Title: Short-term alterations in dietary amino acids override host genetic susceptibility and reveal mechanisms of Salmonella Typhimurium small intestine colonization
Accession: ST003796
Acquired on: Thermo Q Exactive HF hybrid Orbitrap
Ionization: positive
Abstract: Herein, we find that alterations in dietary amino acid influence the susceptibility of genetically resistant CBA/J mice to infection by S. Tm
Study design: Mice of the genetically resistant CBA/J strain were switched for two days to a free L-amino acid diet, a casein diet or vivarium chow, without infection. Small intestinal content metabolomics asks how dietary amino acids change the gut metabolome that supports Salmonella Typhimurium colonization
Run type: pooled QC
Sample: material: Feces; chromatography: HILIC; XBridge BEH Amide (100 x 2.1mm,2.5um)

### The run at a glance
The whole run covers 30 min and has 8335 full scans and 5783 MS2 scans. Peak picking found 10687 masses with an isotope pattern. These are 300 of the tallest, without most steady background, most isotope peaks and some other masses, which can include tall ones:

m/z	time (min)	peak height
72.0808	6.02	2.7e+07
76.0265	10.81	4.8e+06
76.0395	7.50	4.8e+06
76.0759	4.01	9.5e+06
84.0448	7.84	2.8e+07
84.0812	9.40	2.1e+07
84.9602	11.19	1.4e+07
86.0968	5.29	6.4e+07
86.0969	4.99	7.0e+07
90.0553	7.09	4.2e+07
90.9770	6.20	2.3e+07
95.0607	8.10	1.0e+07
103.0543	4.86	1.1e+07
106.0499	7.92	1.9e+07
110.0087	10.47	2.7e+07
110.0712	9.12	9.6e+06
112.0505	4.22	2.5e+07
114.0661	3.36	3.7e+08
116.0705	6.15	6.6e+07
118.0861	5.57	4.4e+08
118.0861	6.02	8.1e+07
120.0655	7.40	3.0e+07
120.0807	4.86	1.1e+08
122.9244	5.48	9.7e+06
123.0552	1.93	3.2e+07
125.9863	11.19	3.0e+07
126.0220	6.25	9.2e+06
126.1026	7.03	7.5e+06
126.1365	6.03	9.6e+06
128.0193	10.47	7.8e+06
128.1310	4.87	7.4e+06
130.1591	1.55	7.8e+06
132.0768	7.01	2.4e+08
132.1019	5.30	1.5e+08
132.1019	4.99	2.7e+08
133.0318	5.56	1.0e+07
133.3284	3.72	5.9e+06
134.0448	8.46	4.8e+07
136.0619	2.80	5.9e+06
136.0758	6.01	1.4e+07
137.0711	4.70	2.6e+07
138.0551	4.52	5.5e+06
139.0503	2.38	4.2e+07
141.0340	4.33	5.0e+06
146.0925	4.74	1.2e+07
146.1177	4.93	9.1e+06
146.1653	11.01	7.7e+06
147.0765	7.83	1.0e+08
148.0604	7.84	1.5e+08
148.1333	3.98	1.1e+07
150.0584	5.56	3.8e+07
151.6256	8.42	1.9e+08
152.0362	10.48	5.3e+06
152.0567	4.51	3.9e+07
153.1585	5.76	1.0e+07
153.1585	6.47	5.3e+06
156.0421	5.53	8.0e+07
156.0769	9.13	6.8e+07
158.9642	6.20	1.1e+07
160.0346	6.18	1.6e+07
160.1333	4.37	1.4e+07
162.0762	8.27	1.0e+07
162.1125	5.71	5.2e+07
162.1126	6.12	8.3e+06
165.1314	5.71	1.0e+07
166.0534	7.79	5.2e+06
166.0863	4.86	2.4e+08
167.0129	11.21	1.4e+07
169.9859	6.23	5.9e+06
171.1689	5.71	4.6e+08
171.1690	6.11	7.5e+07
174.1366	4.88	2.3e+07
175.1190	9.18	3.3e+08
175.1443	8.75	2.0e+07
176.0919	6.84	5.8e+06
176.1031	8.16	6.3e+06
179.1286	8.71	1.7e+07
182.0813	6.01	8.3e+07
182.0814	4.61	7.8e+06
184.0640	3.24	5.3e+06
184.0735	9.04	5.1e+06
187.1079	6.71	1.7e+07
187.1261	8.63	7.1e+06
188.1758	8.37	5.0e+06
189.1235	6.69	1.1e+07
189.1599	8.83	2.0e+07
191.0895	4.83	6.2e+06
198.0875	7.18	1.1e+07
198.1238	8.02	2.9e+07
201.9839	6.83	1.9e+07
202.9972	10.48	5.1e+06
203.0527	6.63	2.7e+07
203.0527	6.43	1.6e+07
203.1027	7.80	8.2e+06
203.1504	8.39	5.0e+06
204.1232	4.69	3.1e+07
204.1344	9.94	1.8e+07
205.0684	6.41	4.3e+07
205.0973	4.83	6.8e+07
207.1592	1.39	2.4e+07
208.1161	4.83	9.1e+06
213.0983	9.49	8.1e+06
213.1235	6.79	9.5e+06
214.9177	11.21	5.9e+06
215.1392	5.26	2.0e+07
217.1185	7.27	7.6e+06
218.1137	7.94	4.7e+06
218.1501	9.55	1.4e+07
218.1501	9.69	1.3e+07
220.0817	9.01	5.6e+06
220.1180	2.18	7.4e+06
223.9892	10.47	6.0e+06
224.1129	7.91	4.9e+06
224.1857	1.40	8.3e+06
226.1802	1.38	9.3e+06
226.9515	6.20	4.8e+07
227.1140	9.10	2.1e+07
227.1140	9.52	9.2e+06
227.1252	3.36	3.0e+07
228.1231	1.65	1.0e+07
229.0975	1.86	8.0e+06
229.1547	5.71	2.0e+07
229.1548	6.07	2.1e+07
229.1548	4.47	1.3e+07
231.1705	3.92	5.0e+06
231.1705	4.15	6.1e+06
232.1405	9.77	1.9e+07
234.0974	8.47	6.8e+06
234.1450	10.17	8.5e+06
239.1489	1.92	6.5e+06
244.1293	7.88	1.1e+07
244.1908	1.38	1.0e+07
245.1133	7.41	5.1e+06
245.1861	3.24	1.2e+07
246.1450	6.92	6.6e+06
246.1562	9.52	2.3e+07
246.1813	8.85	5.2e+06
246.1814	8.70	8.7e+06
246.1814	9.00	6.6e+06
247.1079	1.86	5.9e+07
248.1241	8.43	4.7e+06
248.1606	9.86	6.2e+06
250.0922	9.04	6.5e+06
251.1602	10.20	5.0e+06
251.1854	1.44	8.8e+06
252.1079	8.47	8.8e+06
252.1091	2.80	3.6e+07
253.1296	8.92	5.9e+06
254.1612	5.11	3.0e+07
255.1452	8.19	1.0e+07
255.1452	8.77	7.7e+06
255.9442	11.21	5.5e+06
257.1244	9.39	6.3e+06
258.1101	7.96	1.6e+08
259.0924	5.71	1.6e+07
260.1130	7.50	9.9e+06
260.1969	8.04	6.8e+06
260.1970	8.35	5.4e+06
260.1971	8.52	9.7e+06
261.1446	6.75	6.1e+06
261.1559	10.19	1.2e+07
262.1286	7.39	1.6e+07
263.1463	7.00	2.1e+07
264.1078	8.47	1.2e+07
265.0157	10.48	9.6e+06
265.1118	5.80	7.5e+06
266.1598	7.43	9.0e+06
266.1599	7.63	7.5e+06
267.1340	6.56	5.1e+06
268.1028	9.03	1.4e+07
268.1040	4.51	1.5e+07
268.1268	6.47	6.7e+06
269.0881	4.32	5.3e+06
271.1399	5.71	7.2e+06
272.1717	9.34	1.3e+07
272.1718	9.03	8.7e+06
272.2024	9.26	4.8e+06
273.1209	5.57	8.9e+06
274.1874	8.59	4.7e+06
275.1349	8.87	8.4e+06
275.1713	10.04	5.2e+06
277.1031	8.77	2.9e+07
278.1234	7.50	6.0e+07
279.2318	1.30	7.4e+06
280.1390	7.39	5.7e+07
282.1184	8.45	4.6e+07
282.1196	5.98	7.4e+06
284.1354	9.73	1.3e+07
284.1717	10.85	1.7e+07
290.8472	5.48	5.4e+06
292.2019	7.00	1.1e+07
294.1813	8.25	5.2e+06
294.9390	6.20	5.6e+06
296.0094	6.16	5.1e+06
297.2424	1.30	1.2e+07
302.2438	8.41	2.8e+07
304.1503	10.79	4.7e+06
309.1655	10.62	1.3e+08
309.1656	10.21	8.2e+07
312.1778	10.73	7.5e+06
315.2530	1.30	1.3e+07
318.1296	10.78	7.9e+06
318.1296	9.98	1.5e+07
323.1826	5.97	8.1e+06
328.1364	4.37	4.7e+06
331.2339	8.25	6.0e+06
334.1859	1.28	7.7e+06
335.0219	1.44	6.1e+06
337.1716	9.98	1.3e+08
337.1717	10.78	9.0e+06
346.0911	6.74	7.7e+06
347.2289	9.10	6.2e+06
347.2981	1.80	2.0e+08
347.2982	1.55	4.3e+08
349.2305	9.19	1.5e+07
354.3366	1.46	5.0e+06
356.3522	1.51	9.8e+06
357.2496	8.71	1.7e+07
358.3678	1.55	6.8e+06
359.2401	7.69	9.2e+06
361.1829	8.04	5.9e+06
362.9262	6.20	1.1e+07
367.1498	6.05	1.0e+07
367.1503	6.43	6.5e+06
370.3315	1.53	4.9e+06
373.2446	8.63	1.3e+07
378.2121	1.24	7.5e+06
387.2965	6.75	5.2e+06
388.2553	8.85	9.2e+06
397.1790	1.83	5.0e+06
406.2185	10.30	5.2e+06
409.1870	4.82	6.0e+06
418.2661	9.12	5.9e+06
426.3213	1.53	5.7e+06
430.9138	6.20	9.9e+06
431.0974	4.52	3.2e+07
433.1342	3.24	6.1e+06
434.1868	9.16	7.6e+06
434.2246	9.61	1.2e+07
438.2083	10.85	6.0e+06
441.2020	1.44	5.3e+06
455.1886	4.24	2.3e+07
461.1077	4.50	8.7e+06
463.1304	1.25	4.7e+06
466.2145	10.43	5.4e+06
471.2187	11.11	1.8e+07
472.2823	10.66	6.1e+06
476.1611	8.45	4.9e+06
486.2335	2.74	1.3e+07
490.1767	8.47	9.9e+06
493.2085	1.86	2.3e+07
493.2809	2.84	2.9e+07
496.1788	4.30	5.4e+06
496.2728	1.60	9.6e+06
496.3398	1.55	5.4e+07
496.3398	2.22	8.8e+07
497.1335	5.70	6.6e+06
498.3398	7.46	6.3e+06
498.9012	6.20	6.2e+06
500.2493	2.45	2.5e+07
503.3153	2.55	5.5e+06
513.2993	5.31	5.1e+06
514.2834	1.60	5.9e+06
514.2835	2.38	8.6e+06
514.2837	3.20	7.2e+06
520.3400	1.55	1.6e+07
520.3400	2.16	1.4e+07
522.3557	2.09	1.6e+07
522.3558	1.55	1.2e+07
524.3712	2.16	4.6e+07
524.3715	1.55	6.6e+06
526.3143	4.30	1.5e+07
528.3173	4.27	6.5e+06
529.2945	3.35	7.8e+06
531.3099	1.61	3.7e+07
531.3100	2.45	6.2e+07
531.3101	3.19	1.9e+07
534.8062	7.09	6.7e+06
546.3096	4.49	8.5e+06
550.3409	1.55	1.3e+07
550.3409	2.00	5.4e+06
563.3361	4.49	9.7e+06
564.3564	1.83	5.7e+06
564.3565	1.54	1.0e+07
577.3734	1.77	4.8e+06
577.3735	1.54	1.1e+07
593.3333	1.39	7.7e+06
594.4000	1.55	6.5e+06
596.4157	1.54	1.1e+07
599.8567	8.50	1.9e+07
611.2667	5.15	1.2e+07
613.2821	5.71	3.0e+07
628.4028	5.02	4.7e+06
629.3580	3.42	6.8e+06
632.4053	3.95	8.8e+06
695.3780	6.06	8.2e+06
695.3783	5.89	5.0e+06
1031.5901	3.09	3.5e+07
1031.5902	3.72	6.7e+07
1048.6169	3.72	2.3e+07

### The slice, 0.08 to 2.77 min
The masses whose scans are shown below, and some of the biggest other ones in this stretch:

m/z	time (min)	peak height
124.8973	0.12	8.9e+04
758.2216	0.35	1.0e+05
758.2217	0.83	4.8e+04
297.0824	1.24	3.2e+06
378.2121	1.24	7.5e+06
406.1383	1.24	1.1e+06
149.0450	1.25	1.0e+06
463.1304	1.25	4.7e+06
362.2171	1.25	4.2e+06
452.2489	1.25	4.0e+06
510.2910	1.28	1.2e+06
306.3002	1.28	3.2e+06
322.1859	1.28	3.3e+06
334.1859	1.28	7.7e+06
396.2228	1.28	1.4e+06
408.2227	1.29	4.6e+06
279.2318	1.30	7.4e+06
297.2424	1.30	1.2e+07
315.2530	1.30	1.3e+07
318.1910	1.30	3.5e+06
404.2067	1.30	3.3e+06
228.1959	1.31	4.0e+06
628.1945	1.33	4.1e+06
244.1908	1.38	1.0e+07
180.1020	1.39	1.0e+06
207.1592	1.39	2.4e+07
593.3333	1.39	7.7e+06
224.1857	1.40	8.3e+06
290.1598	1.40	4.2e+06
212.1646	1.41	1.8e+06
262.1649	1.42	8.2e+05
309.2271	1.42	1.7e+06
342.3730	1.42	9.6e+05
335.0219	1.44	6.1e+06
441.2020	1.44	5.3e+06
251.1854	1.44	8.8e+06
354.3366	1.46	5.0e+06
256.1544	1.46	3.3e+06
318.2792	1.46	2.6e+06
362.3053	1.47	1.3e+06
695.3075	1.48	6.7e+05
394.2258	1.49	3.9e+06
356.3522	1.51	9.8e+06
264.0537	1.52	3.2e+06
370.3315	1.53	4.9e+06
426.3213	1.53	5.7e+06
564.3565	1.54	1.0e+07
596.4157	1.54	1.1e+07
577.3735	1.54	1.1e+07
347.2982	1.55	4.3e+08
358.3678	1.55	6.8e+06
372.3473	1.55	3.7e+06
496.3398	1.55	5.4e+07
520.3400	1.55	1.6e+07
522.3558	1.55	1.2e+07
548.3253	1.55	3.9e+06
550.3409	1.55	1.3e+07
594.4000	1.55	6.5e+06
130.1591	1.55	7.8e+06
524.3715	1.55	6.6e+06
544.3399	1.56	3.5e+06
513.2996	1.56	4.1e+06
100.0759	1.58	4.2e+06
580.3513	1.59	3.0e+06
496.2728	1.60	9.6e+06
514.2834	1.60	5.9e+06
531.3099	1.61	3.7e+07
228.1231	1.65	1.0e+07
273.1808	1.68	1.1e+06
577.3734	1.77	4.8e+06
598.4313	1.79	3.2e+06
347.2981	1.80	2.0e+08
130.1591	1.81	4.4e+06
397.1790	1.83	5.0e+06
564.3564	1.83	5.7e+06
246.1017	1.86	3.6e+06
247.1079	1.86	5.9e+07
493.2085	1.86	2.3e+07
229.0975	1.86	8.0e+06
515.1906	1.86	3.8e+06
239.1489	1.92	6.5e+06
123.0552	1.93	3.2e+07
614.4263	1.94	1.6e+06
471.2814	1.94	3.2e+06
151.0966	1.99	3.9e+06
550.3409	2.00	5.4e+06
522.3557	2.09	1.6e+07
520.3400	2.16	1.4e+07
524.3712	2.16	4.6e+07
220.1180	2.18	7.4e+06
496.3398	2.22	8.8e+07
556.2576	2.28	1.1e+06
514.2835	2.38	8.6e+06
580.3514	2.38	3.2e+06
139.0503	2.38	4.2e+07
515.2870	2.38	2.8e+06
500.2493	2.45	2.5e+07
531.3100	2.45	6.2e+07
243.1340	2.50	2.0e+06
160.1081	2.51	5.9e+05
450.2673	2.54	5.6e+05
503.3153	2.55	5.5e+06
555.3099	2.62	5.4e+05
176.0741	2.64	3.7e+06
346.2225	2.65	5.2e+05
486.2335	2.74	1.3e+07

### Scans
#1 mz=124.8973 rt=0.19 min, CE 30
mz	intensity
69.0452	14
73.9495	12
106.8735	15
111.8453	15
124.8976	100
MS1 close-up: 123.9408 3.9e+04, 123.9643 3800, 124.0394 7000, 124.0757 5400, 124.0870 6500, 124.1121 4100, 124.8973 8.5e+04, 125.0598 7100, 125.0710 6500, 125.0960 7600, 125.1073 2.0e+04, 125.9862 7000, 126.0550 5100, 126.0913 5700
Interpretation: Reads as inorganic or metal-containing ion.

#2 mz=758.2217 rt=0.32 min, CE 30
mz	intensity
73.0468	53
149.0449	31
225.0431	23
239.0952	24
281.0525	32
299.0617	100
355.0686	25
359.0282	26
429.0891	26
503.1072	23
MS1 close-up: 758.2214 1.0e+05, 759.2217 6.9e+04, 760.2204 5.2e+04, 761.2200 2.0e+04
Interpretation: By mass alone: 149.0449 C5H9O5+.

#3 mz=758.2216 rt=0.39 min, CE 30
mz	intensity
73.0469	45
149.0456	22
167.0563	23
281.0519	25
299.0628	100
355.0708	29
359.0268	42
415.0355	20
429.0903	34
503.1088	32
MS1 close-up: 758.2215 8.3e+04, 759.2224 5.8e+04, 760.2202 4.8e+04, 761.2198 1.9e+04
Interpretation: By mass alone: 167.0563 C6H7N4O2+, 149.0456 C6H5N4O+.

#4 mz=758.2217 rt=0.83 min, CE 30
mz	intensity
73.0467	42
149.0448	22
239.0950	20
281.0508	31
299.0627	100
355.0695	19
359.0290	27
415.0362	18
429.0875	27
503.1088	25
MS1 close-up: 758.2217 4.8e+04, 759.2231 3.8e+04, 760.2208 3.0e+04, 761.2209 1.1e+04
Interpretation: By mass alone: 149.0448 C5H9O5+.

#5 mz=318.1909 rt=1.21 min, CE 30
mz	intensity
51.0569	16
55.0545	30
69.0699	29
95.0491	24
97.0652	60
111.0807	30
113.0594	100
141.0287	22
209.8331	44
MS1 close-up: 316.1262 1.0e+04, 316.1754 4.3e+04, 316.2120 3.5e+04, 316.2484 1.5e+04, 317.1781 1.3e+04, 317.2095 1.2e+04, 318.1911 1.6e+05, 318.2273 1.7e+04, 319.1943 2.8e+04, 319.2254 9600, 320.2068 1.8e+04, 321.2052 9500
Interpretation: Likely formula C15H24O6 ([M+NH4]+, ion C15H28NO6+). This scan alone may not settle the call.
Annotated peaks: 55.0545 C4H7+; 69.0699 C5H9+; 95.0491 C6H7O+; 97.0652 C6H9O+; 111.0807 C7H11O+; 113.0594 C6H9O2+

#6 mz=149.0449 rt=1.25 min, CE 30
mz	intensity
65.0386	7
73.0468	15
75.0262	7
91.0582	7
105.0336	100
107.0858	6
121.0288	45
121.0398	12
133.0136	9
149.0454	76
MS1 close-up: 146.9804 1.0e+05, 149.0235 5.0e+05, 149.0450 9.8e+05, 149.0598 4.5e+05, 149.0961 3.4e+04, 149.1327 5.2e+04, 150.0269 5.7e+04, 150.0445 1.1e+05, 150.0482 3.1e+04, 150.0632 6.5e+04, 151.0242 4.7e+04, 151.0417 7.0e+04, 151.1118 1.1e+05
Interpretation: Unassigned. The spectrum may be mixed.

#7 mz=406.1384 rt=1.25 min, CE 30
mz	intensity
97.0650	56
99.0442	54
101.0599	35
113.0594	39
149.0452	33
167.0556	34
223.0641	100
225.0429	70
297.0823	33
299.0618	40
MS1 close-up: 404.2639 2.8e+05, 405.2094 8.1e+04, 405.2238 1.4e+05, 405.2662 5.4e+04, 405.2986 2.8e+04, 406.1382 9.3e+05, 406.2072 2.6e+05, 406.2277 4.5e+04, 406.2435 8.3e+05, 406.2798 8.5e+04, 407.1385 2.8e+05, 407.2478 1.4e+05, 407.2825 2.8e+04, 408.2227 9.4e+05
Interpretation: By mass alone: 113.0594 C6H9O2+, 101.0599 C5H9O2+, 99.0442 C5H7O2+, 97.0650 C6H9O+. The spectrum may be mixed.

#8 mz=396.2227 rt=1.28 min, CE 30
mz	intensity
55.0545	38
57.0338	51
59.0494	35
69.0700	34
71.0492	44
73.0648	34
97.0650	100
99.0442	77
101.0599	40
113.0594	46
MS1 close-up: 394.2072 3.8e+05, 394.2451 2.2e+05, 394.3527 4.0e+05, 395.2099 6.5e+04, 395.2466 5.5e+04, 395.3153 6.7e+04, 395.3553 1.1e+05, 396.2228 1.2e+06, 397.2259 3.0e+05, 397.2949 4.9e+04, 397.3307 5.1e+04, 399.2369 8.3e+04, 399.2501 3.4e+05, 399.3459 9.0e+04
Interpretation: Likely formula C17H30O9 ([M+NH4]+, ion C17H34NO9+).
Annotated peaks: 55.0545 C4H7+; 57.0338 C3H5O+; 59.0494 C3H7O+; 69.0700 C5H9+; 71.0492 C4H7O+; 73.0648 C4H9O+; 97.0650 C6H9O+; 99.0442 C5H7O2+; 101.0599 C5H9O2+; 113.0594 C6H9O2+

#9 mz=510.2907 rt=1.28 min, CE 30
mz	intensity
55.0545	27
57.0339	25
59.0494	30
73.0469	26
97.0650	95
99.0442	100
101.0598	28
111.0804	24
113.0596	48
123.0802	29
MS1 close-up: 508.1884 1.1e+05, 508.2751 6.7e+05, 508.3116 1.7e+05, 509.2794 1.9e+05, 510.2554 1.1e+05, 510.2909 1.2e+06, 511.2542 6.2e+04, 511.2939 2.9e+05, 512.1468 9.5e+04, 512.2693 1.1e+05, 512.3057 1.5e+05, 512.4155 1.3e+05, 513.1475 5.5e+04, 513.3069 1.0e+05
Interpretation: Candidate ion formulas, none certain: C23H44NO11+, score 0.86. Under C23H44NO11+: peaks explained: 123.0802 C8H11O+, 113.0596 C6H9O2+, 111.0804 C7H11O+, 101.0598 C5H9O2+, 99.0442 C5H7O2+, 97.0650 C6H9O+, 59.0494 C3H7O+, 57.0339 C3H5O+, 55.0545 C4H7+.

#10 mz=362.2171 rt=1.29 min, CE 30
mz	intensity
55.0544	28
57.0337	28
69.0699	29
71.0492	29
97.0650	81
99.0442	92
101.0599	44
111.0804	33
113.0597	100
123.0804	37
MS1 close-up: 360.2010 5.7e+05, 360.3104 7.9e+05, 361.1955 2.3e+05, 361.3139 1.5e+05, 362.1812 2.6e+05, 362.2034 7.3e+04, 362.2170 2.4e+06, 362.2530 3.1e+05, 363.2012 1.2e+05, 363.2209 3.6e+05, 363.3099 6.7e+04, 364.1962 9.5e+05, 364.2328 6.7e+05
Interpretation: Likely formula C17H28O7 ([M+NH4]+, ion C17H32NO7+).
Annotated peaks: 55.0544 C4H7+; 57.0337 C3H5O+; 69.0699 C5H9+; 71.0492 C4H7O+; 97.0650 C6H9O+; 99.0442 C5H7O2+; 101.0599 C5H9O2+; 111.0804 C7H11O+; 113.0597 C6H9O2+; 123.0804 C8H11O+

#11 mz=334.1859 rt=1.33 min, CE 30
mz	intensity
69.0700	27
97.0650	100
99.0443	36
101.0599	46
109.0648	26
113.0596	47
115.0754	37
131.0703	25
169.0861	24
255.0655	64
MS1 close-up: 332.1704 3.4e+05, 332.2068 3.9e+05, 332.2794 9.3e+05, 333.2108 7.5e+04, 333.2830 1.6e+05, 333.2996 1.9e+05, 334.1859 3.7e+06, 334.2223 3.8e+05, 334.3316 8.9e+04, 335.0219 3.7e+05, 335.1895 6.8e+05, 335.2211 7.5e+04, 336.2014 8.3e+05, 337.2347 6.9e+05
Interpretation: Likely formula C15H24O7 ([M+NH4]+, ion C15H28NO7+).
Annotated peaks: 69.0700 C5H9+; 97.0650 C6H9O+; 99.0443 C5H7O2+; 101.0599 C5H9O2+; 109.0648 C7H9O+; 113.0596 C6H9O2+; 115.0754 C6H11O2+; 131.0703 C6H11O3+; 169.0861 C9H13O3+
Ranked candidates for C15H24O7 [M+NH4]+: CC1(C)OCC(C2OC(C)(C)OC2C2OC(C)(C)OC2=O)O1 0.11; not listed 0.89

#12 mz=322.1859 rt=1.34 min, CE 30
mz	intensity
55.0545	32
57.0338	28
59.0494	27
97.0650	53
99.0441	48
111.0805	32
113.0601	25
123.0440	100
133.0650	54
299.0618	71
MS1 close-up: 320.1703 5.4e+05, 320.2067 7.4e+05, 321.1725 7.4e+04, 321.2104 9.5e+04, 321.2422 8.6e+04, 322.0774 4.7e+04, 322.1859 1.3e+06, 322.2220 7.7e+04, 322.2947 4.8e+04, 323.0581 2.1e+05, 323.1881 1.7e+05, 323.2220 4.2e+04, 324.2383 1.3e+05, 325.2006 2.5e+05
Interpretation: By mass alone: 113.0601 C6H9O2+, 111.0805 C7H11O+, 99.0441 C5H7O2+, 97.0650 C6H9O+, 59.0494 C3H7O+, 57.0338 C3H5O+, 55.0545 C4H7+.

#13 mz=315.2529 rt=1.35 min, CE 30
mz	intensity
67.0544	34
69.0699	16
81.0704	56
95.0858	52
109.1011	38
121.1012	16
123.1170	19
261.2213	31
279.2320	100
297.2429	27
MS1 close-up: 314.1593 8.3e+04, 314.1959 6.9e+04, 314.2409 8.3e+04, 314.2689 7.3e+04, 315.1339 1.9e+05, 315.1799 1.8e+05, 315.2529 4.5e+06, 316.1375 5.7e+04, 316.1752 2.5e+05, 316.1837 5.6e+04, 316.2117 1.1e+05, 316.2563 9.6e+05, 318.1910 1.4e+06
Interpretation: Likely formula C18H34O4 ([M+H]+, ion C18H35O4+).
Annotated peaks: 67.0544 C5H7+; 69.0699 C5H9+; 81.0704 C6H9+; 95.0858 C7H11+; 109.1011 C8H13+; 121.1012 C9H13+; 123.1170 C9H15+; 261.2213 C18H29O+; 279.2320 C18H31O2+; 297.2429 C18H33O3+
Ranked candidates for C18H34O4 [M+H]+: 18-hydroxy-(9,10)-epoxy-octadecanoate, O=C(O)CCCCCCCC1OC1CCCCCCCCO 0.10; not listed 0.90

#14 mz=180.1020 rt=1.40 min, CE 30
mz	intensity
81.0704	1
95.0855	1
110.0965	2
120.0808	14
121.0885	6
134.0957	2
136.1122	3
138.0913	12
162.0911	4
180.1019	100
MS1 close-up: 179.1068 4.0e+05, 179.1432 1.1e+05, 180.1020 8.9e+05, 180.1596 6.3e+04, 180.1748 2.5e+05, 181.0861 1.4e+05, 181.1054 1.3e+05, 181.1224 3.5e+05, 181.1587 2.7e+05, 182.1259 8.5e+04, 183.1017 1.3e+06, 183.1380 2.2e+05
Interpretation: Ion formula C10H14NO2+; adduct and structure open.
Annotated peaks: 81.0704 C6H9+; 95.0855 C7H11+; 110.0965 C7H12N+; 120.0808 C8H10N+; 121.0885 C8H11N+•; 134.0957 C9H12N+; 136.1122 C9H14N+; 138.0913 C8H12NO+; 162.0911 C10H12NO+; 180.1019 C10H14NO2+ (precursor)

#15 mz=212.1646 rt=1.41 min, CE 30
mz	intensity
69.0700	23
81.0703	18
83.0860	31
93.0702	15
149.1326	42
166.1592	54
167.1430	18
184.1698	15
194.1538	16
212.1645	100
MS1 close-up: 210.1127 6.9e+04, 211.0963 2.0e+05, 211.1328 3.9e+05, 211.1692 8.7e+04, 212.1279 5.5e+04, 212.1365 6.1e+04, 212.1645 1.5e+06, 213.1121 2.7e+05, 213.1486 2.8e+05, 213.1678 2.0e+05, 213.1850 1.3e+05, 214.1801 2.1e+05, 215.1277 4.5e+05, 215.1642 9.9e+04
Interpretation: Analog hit: Dodecanedioic acid | O=C(O)CCCCCCCCCCC(=O)O | [M+H-H2O]+ | delta -0.9840 | +HN -O. (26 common, 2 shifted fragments) Ion formula C12H22NO2+. The scaffold is a hypothesis.
Annotated peaks: 69.0700 C5H9+; 81.0703 C6H9+; 83.0860 C6H11+; 93.0702 C7H9+; 149.1326 C11H17+; 166.1592 C11H20N+; 167.1430 C11H19O+; 212.1645 C12H22NO2+ (precursor)

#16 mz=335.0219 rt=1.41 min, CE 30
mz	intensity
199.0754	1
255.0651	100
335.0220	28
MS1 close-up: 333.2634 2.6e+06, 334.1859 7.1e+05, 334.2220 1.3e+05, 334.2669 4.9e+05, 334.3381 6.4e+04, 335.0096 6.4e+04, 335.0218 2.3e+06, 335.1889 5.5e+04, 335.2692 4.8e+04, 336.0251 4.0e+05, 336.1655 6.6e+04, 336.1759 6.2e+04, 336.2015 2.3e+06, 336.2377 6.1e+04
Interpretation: Likely formula C15H10O7S ([M+H]+, ion C15H11O7S+).
Annotated peaks: 255.0651 C15H11O4+; 335.0220 C15H11O7S+ (precursor)
Ranked candidates for C15H10O7S [M+H]+: Daidzein 4'-sulfate, O=c1c(-c2ccc(OS(=O)(=O)O)cc2)coc2cc(O)ccc12 0.19; [3-(4-hydroxyphenyl)-4-oxochromen-7-yl] hydrogen sulfate, O=c1c(-c2ccc(O)cc2)coc2cc(OS(=O)(=O)O)ccc12 0.06; not listed 0.75

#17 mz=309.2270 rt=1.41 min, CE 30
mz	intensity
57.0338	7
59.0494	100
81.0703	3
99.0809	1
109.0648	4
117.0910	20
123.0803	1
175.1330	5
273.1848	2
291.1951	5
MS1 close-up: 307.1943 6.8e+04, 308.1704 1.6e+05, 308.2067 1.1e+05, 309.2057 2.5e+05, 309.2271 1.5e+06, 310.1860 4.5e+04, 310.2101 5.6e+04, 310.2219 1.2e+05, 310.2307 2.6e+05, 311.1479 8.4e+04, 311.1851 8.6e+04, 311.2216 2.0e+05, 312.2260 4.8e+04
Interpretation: Likely formula C15H32O6 ([M+H]+, ion C15H33O6+). Likely class: Organooxygen compounds.
Annotated peaks: 57.0338 C3H5O+; 59.0494 C3H7O+; 117.0910 C6H13O2+; 175.1330 C9H19O3+
Ranked candidates for C15H32O6 [M+H]+: PPG (5), CC(O)COC(C)COC(C)COC(C)COC(C)CO 0.28; CC(O)COCC(C)OC(C)COCC(C)OC(C)CO 0.08; CC(O)COC(C)COCC(C)OCC(C)OCC(C)O 0.04; OCCCOCCCOCCCOCCCOCCCO 0.03; not listed 0.57

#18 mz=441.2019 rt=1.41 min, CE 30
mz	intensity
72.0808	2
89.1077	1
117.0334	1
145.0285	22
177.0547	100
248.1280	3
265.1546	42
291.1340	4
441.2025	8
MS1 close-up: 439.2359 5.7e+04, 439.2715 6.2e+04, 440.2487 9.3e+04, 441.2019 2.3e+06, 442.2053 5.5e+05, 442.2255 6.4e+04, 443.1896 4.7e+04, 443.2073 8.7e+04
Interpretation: Level 3: C24H28N2O6 | [M+H]+ | Diferuloyl putrescine or isomer | COc1cc(C=CC(=O)NCCCCNC(=O)C=Cc2ccc(O)c(OC)c2)ccc1O.
Annotated peaks: 117.0334 C8H5O+; 145.0285 C9H5O2+; 177.0547 C10H9O3+; 248.1280 C14H18NO3+; 265.1546 C14H21N2O3+; 291.1340 C15H19N2O4+; 441.2025 C24H29N2O6+ (precursor)

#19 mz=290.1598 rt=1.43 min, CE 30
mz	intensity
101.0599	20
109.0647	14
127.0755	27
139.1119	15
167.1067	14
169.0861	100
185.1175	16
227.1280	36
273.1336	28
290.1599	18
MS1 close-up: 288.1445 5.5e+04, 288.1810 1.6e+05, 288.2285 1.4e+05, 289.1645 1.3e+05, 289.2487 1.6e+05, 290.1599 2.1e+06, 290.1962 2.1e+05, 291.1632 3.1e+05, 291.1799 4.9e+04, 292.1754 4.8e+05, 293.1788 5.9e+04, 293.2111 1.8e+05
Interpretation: Ion formula C13H24NO6+; adduct and structure open.
Annotated peaks: 101.0599 C5H9O2+; 109.0647 C7H9O+; 127.0755 C7H11O2+; 139.1119 C9H15O+; 167.1067 C10H15O2+; 169.0861 C9H13O3+; 185.1175 C10H17O3+; 227.1280 C12H19O4+; 273.1336 C13H21O6+; 290.1599 C13H24NO6+ (precursor)

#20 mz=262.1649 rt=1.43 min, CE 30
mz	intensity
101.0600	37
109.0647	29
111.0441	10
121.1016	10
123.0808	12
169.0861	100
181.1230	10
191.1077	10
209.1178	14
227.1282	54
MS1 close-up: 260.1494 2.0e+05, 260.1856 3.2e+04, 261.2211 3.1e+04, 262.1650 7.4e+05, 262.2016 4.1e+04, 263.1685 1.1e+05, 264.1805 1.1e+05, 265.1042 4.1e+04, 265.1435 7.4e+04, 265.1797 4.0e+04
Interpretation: Likely formula C12H20O5 ([M+NH4]+, ion C12H24NO5+).
Annotated peaks: 101.0600 C5H9O2+; 109.0647 C7H9O+; 111.0441 C6H7O2+; 121.1016 C9H13+; 123.0808 C8H11O+; 169.0861 C9H13O3+; 181.1230 C11H17O2+; 191.1077 C12H15O2+; 209.1178 C12H17O3+; 227.1282 C12H19O4+

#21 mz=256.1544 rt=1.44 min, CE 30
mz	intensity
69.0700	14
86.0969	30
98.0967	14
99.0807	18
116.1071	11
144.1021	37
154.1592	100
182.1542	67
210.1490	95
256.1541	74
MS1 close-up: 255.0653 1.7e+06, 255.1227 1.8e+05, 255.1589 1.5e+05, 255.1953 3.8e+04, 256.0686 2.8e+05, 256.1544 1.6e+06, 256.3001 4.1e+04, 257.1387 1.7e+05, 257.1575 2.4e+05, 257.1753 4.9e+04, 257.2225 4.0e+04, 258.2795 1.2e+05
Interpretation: Tentative composition C13H22NO4+. Likely class: Carboxylic acids and derivatives.
Annotated peaks: 69.0700 C5H9+; 86.0969 C5H12N+; 98.0967 C6H12N+; 99.0807 C6H11O+; 116.1071 C6H14NO+; 144.1021 C7H14NO2+; 154.1592 C10H20N+; 182.1542 C11H20NO+; 210.1490 C12H20NO2+; 256.1541 C13H22NO4+ (precursor)

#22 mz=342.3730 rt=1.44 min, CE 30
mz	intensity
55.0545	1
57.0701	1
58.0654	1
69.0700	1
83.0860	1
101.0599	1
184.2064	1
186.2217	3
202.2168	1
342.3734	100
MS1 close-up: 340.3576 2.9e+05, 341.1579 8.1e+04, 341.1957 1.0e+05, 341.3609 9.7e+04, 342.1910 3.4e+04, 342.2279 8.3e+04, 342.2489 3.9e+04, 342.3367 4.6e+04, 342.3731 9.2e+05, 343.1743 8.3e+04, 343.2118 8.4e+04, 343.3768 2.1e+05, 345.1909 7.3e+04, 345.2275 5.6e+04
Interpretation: Ion formula C22H48NO+; adduct and structure open.
Annotated peaks: 55.0545 C4H7+; 57.0701 C4H9+; 58.0654 C3H8N+; 69.0700 C5H9+; 83.0860 C6H11+; 184.2064 C12H26N+; 186.2217 C12H28N+; 202.2168 C12H28NO+; 342.3734 C22H48NO+ (precursor)

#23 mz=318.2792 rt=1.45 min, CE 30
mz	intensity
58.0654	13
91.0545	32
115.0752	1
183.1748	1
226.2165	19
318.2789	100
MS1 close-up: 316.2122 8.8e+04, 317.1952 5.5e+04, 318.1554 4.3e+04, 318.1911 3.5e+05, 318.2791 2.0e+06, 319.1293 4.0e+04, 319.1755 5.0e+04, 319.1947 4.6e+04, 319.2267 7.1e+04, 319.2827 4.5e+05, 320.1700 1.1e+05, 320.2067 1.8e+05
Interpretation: Ion formula C21H36NO+; adduct and structure open.
Annotated peaks: 58.0654 C3H8N+; 91.0545 C7H7+; 226.2165 C14H28NO+; 318.2789 C21H36NO+ (precursor)

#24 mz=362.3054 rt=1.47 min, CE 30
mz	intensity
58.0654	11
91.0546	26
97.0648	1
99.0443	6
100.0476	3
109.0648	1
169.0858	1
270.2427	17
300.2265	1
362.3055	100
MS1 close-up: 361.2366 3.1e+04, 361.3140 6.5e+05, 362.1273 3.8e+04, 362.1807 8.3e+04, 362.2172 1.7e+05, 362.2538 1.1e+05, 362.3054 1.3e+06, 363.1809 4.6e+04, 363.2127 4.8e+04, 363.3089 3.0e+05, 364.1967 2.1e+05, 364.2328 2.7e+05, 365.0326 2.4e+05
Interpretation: Ion formula C23H40NO2+; adduct and structure open. Likely class: Benzene and substituted derivatives.
Annotated peaks: 58.0654 C3H8N+; 91.0546 C7H7+; 99.0443 C5H7O2+; 270.2427 C16H32NO2+; 362.3055 C23H40NO2+ (precursor)

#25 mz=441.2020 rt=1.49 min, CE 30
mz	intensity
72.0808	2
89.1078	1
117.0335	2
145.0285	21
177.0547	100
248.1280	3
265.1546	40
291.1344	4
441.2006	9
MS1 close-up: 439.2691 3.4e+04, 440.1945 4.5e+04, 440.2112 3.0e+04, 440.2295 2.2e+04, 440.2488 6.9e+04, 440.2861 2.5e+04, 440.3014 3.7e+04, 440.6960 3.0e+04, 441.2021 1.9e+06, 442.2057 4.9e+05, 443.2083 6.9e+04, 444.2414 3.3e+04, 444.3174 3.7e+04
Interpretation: C24H28N2O6, [M+H]+: Diferuloyl putrescine or an isomer (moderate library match). O=C(C=Cc1ccc(O)c(OC)c1)NCCCCNC(=O)C=Cc1ccc(O)c(OC)c1. Compound class: Benzenoids > Phenols.
Annotated peaks: 117.0335 C8H5O+; 145.0285 C9H5O2+; 177.0547 C10H9O3+; 248.1280 C14H18NO3+; 265.1546 C14H21N2O3+; 291.1344 C15H19N2O4+; 441.2006 C24H29N2O6+ (precursor)

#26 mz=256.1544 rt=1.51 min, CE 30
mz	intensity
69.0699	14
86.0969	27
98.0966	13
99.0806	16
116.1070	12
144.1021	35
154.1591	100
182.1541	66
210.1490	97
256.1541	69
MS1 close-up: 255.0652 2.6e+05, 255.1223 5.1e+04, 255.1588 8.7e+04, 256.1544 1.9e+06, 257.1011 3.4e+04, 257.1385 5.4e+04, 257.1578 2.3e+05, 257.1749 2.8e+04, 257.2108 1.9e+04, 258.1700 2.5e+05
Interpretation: Tentative composition C13H22NO4+. Likely class: Carboxylic acids and derivatives.
Annotated peaks: 69.0699 C5H9+; 86.0969 C5H12N+; 98.0966 C6H12N+; 99.0806 C6H11O+; 116.1070 C6H14NO+; 144.1021 C7H14NO2+; 154.1591 C10H20N+; 182.1541 C11H20NO+; 210.1490 C12H20NO2+; 256.1541 C13H22NO4+ (precursor)

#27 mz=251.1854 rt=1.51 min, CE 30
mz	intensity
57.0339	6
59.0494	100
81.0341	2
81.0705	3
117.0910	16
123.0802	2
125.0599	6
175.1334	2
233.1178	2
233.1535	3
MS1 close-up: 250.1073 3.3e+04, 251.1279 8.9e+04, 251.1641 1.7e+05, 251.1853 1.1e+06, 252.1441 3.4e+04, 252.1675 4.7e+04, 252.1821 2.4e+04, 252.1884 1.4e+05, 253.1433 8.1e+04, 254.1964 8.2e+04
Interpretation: Likely formula C12H26O5 ([M+H]+, ion C12H27O5+). Likely class: Organooxygen compounds.
Annotated peaks: 57.0339 C3H5O+; 59.0494 C3H7O+; 117.0910 C6H13O2+; 125.0599 C7H9O2+
Ranked candidates for C12H26O5 [M+H]+: Tetrapropylene glycol, CC(O)COC(C)COC(C)COC(C)CO 0.48; CC(O)COCC(C)OC(C)COCC(C)O 0.05; 1-[2-[2-(2-hydroxypropoxy)propoxy]propoxy]propan-2-ol, CC(O)COCC(C)OCC(C)OCC(C)O 0.04; CC(O)COC(C)COCC(C)OCC(C)O 0.04; not listed 0.39

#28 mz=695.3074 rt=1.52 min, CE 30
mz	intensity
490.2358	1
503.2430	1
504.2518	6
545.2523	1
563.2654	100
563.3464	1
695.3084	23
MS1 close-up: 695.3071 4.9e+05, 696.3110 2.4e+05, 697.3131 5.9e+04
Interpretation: Tentative composition C39H43N4O8+.
Annotated peaks: 563.2654 C34H35N4O4+; 695.3084 C39H43N4O8+ (precursor)
Ranked candidates for C39H42N4O8 [M+H]+: C=Cc1c(C)c2cc3[nH]c(cc4nc(cc5nc(cc1[nH]2)C(C)=C5CCC(=O)OC1OC(CO)C(O)C1O)C(CCC(=O)O)=C4C)c(C)c3C=C 0.25; C=CC1=C(C)C2=CC3=NC(=CC4=NC(=CC5=NC(=CC1=N2)C(C)=C5CC)C(C)=C4CCC(=O)O)C(CCC(=O)OC1OCC(O)C(O)C1O)=C3C (in silico) 0.04; not listed 0.71

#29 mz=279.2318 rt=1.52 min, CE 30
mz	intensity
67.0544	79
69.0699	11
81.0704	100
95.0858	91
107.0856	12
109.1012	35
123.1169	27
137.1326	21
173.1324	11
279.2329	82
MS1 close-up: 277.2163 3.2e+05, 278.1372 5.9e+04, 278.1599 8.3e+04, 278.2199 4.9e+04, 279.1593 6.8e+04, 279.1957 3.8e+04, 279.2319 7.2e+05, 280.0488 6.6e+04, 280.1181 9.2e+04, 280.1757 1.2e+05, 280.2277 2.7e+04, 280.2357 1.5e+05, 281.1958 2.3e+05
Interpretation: Elutes with scan 13, and the two masses fit one molecule, C18H34O4, as [M+H]+ there and [M+H-2H2O]+ here. The ion is then C18H31O2+.
Annotated peaks: 67.0544 C5H7+; 69.0699 C5H9+; 81.0704 C6H9+; 95.0858 C7H11+; 107.0856 C8H11+; 109.1012 C8H13+; 123.1169 C9H15+; 137.1326 C10H17+; 279.2329 C18H31O2+ (precursor)

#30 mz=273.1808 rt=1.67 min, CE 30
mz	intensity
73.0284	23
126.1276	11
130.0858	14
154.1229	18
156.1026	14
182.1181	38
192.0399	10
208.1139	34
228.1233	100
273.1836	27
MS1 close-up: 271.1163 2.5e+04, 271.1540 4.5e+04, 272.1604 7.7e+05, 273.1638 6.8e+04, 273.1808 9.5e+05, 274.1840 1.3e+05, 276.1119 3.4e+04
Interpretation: Tentative composition C13H25N2O4+.
Annotated peaks: 73.0284 C3H5O2+; 126.1276 C8H16N+; 130.0858 C6H12NO2+; 154.1229 C9H16NO+; 156.1026 C8H14NO2+; 182.1181 C10H16NO2+; 228.1233 C11H18NO4+; 273.1836 C13H25N2O4+ (precursor)

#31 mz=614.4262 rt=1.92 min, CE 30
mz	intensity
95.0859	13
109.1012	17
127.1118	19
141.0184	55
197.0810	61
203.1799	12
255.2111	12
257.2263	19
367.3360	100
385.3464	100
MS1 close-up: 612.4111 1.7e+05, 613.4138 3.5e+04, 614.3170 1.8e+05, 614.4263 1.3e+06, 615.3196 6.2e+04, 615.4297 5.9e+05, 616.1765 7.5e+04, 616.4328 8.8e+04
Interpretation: Likely formula C33H56O9 ([M+NH4]+, ion C33H60NO9+).
Annotated peaks: 95.0859 C7H11+; 109.1012 C8H13+; 127.1118 C8H15O+; 141.0184 C6H5O4+; 197.0810 C10H13O4+; 203.1799 C15H23+; 255.2111 C19H27+; 257.2263 C19H29+; 385.3464 C27H45O+

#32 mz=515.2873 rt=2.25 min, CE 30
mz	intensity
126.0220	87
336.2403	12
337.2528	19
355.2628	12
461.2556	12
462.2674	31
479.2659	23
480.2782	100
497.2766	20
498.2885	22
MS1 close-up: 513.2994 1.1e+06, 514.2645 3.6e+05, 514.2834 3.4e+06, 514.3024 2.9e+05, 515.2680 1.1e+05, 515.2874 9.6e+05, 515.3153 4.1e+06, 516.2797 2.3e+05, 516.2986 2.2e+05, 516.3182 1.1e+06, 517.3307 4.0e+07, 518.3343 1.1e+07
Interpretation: Ion formula C26H44NO7S+; adduct and structure open. The selected precursor is its M+1 isotope peak. The spectrum may be mixed.

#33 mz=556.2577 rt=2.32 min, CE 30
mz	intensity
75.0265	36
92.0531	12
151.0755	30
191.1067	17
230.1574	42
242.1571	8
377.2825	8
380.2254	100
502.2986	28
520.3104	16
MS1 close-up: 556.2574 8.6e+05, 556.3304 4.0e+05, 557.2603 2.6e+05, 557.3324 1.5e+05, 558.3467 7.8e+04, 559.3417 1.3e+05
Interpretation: Likely formula C27H41NO9S ([M+H]+, ion C27H42NO9S+).
Annotated peaks: 75.0265 C3H7S+; 92.0531 C3H10NS+; 151.0755 C9H11O2+; 191.1067 C12H15O2+; 230.1574 C12H24NOS+; 242.1571 C13H24NOS+; 380.2254 C21H34NO3S+
Ranked candidates for C27H41NO9S [M+H]+: CSCCNC(=O)C(C)CCCC1(C)CCc2cc(OC3OC(C(=O)O)C(O)C(O)C3O)c(C)c(C)c2O1 (in silico) 0.16; not listed 0.84

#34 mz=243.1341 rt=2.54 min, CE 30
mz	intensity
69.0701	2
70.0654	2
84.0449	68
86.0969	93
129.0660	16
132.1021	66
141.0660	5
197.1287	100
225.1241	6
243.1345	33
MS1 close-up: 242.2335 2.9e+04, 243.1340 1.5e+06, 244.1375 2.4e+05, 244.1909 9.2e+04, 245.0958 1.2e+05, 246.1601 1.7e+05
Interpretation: Likely formula C11H18N2O4 ([M+H]+, ion C11H19N2O4+).
Annotated peaks: 84.0449 C4H6NO+; 86.0969 C5H12N+; 129.0660 C5H9N2O2+; 132.1021 C6H14NO2+; 141.0660 C6H9N2O2+; 197.1287 C10H17N2O2+; 225.1241 C11H17N2O3+; 243.1345 C11H19N2O4+ (precursor)
Ranked candidates for C11H18N2O4 [M+H]+: 3-(5-butan-2-yl-3,6-dioxopiperazin-2-yl)propanoic acid, CCC(C)C1NC(=O)C(CCC(=O)O)NC1=O 0.06; PyroglutamylIsoleucine, CCC(C)C(NC(=O)C1CCC(=O)N1)C(=O)O 0.06; Pyroglutamylleucine, CC(C)CC(NC(=O)C1CCC(=O)N1)C(=O)O 0.05; not listed 0.83

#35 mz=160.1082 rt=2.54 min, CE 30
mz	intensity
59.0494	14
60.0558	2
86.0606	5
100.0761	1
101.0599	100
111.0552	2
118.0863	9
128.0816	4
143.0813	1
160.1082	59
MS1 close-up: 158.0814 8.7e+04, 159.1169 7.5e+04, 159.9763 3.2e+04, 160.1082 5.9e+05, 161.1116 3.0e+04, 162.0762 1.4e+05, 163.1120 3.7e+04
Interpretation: Likely formula C6H13N3O2 ([M+H]+, ion C6H14N3O2+). Likely class: Carboxylic acids and derivatives.
Annotated peaks: 59.0494 C3H7O+; 86.0606 C4H8NO+; 101.0599 C5H9O2+; 118.0863 C5H12NO2+; 128.0816 C5H10N3O+; 160.1082 C6H14N3O2+ (precursor)
Ranked candidates for C6H13N3O2 [M+H]+: Guanidinobutyric acid methyl ester, COC(=O)CCCNC(=N)N 0.37; delta-guanidinovaleric acid, N=C(N)NCCCCC(=O)O 0.07; not listed 0.56

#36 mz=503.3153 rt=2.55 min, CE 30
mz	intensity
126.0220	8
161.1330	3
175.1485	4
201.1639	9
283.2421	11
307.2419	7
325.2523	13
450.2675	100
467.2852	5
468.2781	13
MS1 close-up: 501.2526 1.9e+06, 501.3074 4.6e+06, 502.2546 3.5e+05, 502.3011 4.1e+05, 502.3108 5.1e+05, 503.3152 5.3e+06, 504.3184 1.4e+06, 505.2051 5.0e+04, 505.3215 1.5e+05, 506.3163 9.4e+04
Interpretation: [M+NH4]+ of C25H43NO6S: CC(CC(=O)NCCS(=O)(=O)O)C1CCC2C3C(O)CC4CC(O)CCC4(C)C3CCC12C, or an isomer much like it. Likely class: Steroids and steroid derivatives.
Annotated peaks: 126.0220 C2H8NO3S+; 175.1485 C13H19+; 201.1639 C15H21+; 325.2523 C23H33O+; 450.2675 C25H40NO4S+; 468.2781 C25H42NO5S+
Ranked candidates for C25H43NO6S [M+NH4]+: CC(CC(=O)NCCS(=O)(=O)O)C1CCC2C3C(O)CC4CC(O)CCC4(C)C3CCC12C 0.42; CC(CC(=O)NCCS(=O)(=O)O)C1CCC2C1C(C)CC1C2C(O)CC2CC(O)CCC21C 0.12; CC12CCC(O)CC1CCC1C2CC(O)C2(C)C(CCCC(=O)NCCS(=O)(=O)O)CCC12 0.06; not listed 0.40

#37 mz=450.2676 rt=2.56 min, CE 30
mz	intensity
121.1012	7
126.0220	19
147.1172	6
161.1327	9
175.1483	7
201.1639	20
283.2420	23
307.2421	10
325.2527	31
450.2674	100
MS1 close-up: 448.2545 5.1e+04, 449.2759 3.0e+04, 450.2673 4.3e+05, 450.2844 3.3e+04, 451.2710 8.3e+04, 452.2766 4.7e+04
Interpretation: Elutes with scan 36, and together they fit one molecule, C25H43NO6S, as [M+NH4]+ there and [M+H-2H2O]+ here. So this ion is probably C25H40NO4S+.
Annotated peaks: 121.1012 C9H13+; 126.0220 C2H8NO3S+; 147.1172 C11H15+; 161.1327 C12H17+; 175.1483 C13H19+; 201.1639 C15H21+; 283.2420 C21H31+; 307.2421 C23H31+; 325.2527 C23H33O+; 450.2674 C25H40NO4S+ (precursor)

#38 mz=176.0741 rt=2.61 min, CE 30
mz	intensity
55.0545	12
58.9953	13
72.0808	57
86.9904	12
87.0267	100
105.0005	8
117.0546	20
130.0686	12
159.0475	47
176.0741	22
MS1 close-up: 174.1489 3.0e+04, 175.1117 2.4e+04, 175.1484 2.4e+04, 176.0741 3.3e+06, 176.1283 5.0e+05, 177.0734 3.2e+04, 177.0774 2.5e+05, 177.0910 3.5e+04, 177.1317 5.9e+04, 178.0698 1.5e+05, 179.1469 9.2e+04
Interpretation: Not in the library, but it fragments like S-allyl-L-cysteine (C=CCSCC(N)C(=O)O) offset by +14.0157 = +CH2. (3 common, 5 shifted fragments) Formula C7H13NO2S, [M+H]+. The formula is firmer than the structure.
Annotated peaks: 55.0545 C4H7+; 58.9953 C2H3S+; 86.9904 C3H3OS+; 87.0267 C4H7S+; 130.0686 C6H12NS+; 159.0475 C7H11O2S+; 176.0741 C7H14NO2S+ (precursor)

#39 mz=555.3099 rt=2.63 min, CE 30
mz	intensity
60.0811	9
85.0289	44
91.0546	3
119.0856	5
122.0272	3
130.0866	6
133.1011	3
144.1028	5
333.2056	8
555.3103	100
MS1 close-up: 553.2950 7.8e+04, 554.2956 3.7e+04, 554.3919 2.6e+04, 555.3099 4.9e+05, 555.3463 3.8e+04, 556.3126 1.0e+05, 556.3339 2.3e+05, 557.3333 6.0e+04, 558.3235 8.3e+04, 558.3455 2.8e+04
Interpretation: Ion formula C28H47N2O7S+; adduct and structure open. This ion alone may not settle the call.
Annotated peaks: 60.0811 C3H10N+; 85.0289 C4H5O2+; 91.0546 C7H7+; 119.0856 C9H11+; 122.0272 C3H8NO2S+; 130.0866 C6H12NO2+; 133.1011 C10H13+; 144.1028 C7H14NO2+; 333.2056 C20H29O4+; 555.3103 C28H47N2O7S+ (precursor)

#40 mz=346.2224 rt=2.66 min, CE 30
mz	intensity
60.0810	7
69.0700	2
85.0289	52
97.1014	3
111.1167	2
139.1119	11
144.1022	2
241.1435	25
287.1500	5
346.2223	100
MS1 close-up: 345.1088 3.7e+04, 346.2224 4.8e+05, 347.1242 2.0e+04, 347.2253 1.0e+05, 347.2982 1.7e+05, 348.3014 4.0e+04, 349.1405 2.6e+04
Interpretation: Fragments are those of a acylcarnitine. Mass fits CAR 10:1;O2, C17H31NO6, as [M+H]+.
Annotated peaks: 60.0810 C3H10N+; 69.0700 C5H9+; 85.0289 C4H5O2+; 97.1014 C7H13+; 139.1119 C9H15O+; 241.1435 C13H21O4+; 287.1500 C14H23O6+; 346.2223 C17H32NO6+ (precursor)

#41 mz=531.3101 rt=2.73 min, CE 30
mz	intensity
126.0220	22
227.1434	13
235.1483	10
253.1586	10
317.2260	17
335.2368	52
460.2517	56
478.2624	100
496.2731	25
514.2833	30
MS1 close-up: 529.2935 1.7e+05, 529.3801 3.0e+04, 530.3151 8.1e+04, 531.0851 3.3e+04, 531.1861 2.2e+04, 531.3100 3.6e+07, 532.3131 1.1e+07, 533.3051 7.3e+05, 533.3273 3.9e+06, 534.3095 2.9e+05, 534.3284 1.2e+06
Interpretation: Likely formula C26H43NO7S ([M+NH4]+, ion C26H47N2O7S+). Likely class: Steroids and steroid derivatives.
Annotated peaks: 126.0220 C2H8NO3S+; 227.1434 C16H19O+; 460.2517 C26H38NO4S+; 478.2624 C26H40NO5S+; 496.2731 C26H42NO6S+; 514.2833 C26H44NO7S+
Ranked candidates for C26H43NO7S [M+NH4]+: 7-oxo-taurodeoxycholate, CC(CCC(=O)NCCS(=O)(=O)O)C1CCC2C3C(=O)CC4CC(O)CCC4(C)C3CC(O)C12C 0.44; not listed 0.56

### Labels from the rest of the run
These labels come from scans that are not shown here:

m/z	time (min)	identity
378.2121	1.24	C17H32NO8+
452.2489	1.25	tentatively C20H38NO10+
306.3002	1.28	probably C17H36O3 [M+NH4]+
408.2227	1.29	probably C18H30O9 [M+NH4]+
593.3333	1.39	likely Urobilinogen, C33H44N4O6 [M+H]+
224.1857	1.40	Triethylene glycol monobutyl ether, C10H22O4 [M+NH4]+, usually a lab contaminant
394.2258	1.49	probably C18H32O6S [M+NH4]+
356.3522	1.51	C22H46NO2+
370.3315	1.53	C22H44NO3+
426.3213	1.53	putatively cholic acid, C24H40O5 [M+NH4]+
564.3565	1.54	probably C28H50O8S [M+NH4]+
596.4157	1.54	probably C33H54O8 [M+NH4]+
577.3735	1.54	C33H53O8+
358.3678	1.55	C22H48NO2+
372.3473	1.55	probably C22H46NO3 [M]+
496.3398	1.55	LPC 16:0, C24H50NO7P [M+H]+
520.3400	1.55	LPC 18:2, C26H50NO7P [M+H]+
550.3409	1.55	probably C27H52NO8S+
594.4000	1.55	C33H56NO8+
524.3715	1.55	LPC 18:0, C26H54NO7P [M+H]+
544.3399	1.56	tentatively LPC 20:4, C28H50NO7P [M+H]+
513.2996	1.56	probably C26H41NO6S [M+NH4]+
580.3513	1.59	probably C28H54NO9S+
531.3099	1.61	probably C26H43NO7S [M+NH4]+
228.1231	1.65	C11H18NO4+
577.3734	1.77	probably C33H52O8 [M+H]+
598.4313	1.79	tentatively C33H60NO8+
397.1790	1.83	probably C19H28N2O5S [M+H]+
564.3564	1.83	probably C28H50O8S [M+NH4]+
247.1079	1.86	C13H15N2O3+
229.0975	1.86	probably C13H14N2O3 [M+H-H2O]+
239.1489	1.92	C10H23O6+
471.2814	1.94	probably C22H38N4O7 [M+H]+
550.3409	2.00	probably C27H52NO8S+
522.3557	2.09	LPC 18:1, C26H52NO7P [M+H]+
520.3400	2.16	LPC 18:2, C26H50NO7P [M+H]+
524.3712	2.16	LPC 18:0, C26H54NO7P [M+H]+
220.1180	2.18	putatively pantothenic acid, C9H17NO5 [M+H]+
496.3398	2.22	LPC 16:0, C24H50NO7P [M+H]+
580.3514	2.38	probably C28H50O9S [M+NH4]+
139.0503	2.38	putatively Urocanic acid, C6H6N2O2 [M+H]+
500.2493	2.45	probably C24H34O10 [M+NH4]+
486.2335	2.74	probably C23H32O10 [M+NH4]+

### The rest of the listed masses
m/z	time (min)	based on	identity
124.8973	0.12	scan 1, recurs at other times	probably an inorganic or metal-containing ion (perhaps background, or a peak's tail)
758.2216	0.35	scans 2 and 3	unassigned
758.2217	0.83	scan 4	unassigned
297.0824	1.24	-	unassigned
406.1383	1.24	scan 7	unassigned
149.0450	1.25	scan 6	unassigned
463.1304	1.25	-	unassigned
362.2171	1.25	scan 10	probably C17H28O7 [M+NH4]+, in a PEG-type series, so probably a contaminant
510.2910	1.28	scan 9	unassigned
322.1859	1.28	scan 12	unassigned
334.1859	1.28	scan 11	probably C15H24O7 [M+NH4]+
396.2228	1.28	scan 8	probably C17H30O9 [M+NH4]+
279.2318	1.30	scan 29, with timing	probably [M+H-2H2O]+ of the molecule that gives 315.2530 (C18H34O4)
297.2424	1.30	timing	probably [M+H-H2O]+ of the molecule that gives 315.2530 (C18H34O4)
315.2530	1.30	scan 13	probably C18H34O4 [M+H]+
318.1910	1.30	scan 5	probably C15H24O6 [M+NH4]+, in a PEG-type series, so probably a contaminant
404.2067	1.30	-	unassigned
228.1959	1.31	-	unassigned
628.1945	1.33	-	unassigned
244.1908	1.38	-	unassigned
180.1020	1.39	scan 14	C10H14NO2+
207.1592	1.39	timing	probably [M+H]+ of the molecule that gives 224.1857 (Triethylene glycol monobutyl ether), usually a lab contaminant
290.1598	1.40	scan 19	C13H24NO6+
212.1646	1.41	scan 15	C12H22NO2+
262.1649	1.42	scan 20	probably C12H20O5 [M+NH4]+
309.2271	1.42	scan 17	probably C15H32O6 [M+H]+
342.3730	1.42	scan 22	C22H48NO+
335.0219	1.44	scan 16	probably C15H10O7S [M+H]+
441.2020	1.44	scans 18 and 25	tentatively Diferuloyl putrescine or an isomer, C24H28N2O6 [M+H]+
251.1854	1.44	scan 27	probably C12H26O5 [M+H]+
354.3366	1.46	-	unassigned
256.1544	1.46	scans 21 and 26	tentatively C13H22NO4+
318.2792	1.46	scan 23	C21H36NO+
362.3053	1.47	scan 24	C23H40NO2+
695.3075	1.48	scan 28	tentatively C39H43N4O8+
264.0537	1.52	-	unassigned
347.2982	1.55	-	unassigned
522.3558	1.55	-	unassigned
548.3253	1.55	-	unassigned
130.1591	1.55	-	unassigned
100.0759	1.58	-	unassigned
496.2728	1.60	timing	probably [M+H-H2O]+ of the molecule that gives 531.3099 (C26H43NO7S)
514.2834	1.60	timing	probably [M+H]+ of the molecule that gives 531.3099 (C26H43NO7S)
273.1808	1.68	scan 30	tentatively C13H25N2O4+
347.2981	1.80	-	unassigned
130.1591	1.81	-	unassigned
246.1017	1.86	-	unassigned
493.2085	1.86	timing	probably [2M+H]+ of the molecule that gives 247.1079 (C13H14N2O3)
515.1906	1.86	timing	probably [2M+Na]+ of the molecule that gives 247.1079 (C13H14N2O3)
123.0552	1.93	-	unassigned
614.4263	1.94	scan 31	probably C33H56O9 [M+NH4]+
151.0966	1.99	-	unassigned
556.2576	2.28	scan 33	probably C27H41NO9S [M+H]+
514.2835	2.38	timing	probably [M+H]+ of the molecule that gives 531.3100 (C26H43NO7S)
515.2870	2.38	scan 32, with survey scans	probably an isotope peak of 514.2835
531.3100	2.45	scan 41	probably C26H43NO7S [M+NH4]+
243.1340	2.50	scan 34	probably C11H18N2O4 [M+H]+
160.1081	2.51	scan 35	probably C6H13N3O2 [M+H]+
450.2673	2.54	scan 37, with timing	probably [M+H-2H2O]+ of the molecule that gives 503.3153 (C25H43NO6S)
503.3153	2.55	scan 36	CC(CC(=O)NCCS(=O)(=O)O)C1CCC2C3C(O)CC4CC(O)CCC4(C)C3CCC12C or an isomer, C25H43NO6S [M+NH4]+
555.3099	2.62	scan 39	probably C28H47N2O7S+
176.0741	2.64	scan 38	probably C7H13NO2S [M+H]+
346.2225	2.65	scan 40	CAR 10:1;O2, C17H31NO6 [M+H]+

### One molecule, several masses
- At 1.30 min, 3 masses probably come from one molecule, C18H34O4: 315.2530 [M+H]+, 297.2424 [M+H-H2O]+ and 279.2318 [M+H-2H2O]+.
- At 1.40 min, 2 masses probably come from one molecule, Triethylene glycol monobutyl ether (C10H22O4), usually a lab contaminant: 224.1857 [M+NH4]+ and 207.1592 [M+H]+.
- At 1.61 min, 3 masses probably come from one molecule, C26H43NO7S: 531.3099 [M+NH4]+, 514.2834 [M+H]+ and 496.2728 [M+H-H2O]+.
- At 1.86 min, 3 masses probably come from one molecule, C13H14N2O3: 247.1079 [M+H]+, 493.2085 [2M+H]+ and 515.1906 [2M+Na]+.
- At 2.45 min, 2 masses probably come from one molecule, C26H43NO7S: 531.3100 [M+NH4]+ and 514.2835 [M+H]+.
- At 2.55 min, 2 masses probably come from one molecule, CC(CC(=O)NCCS(=O)(=O)O)C1CCC2C3C(O)CC4CC(O)CCC4(C)C3CCC12C or an isomer (C25H43NO6S): 503.3153 [M+NH4]+ and 450.2673 [M+H-2H2O]+.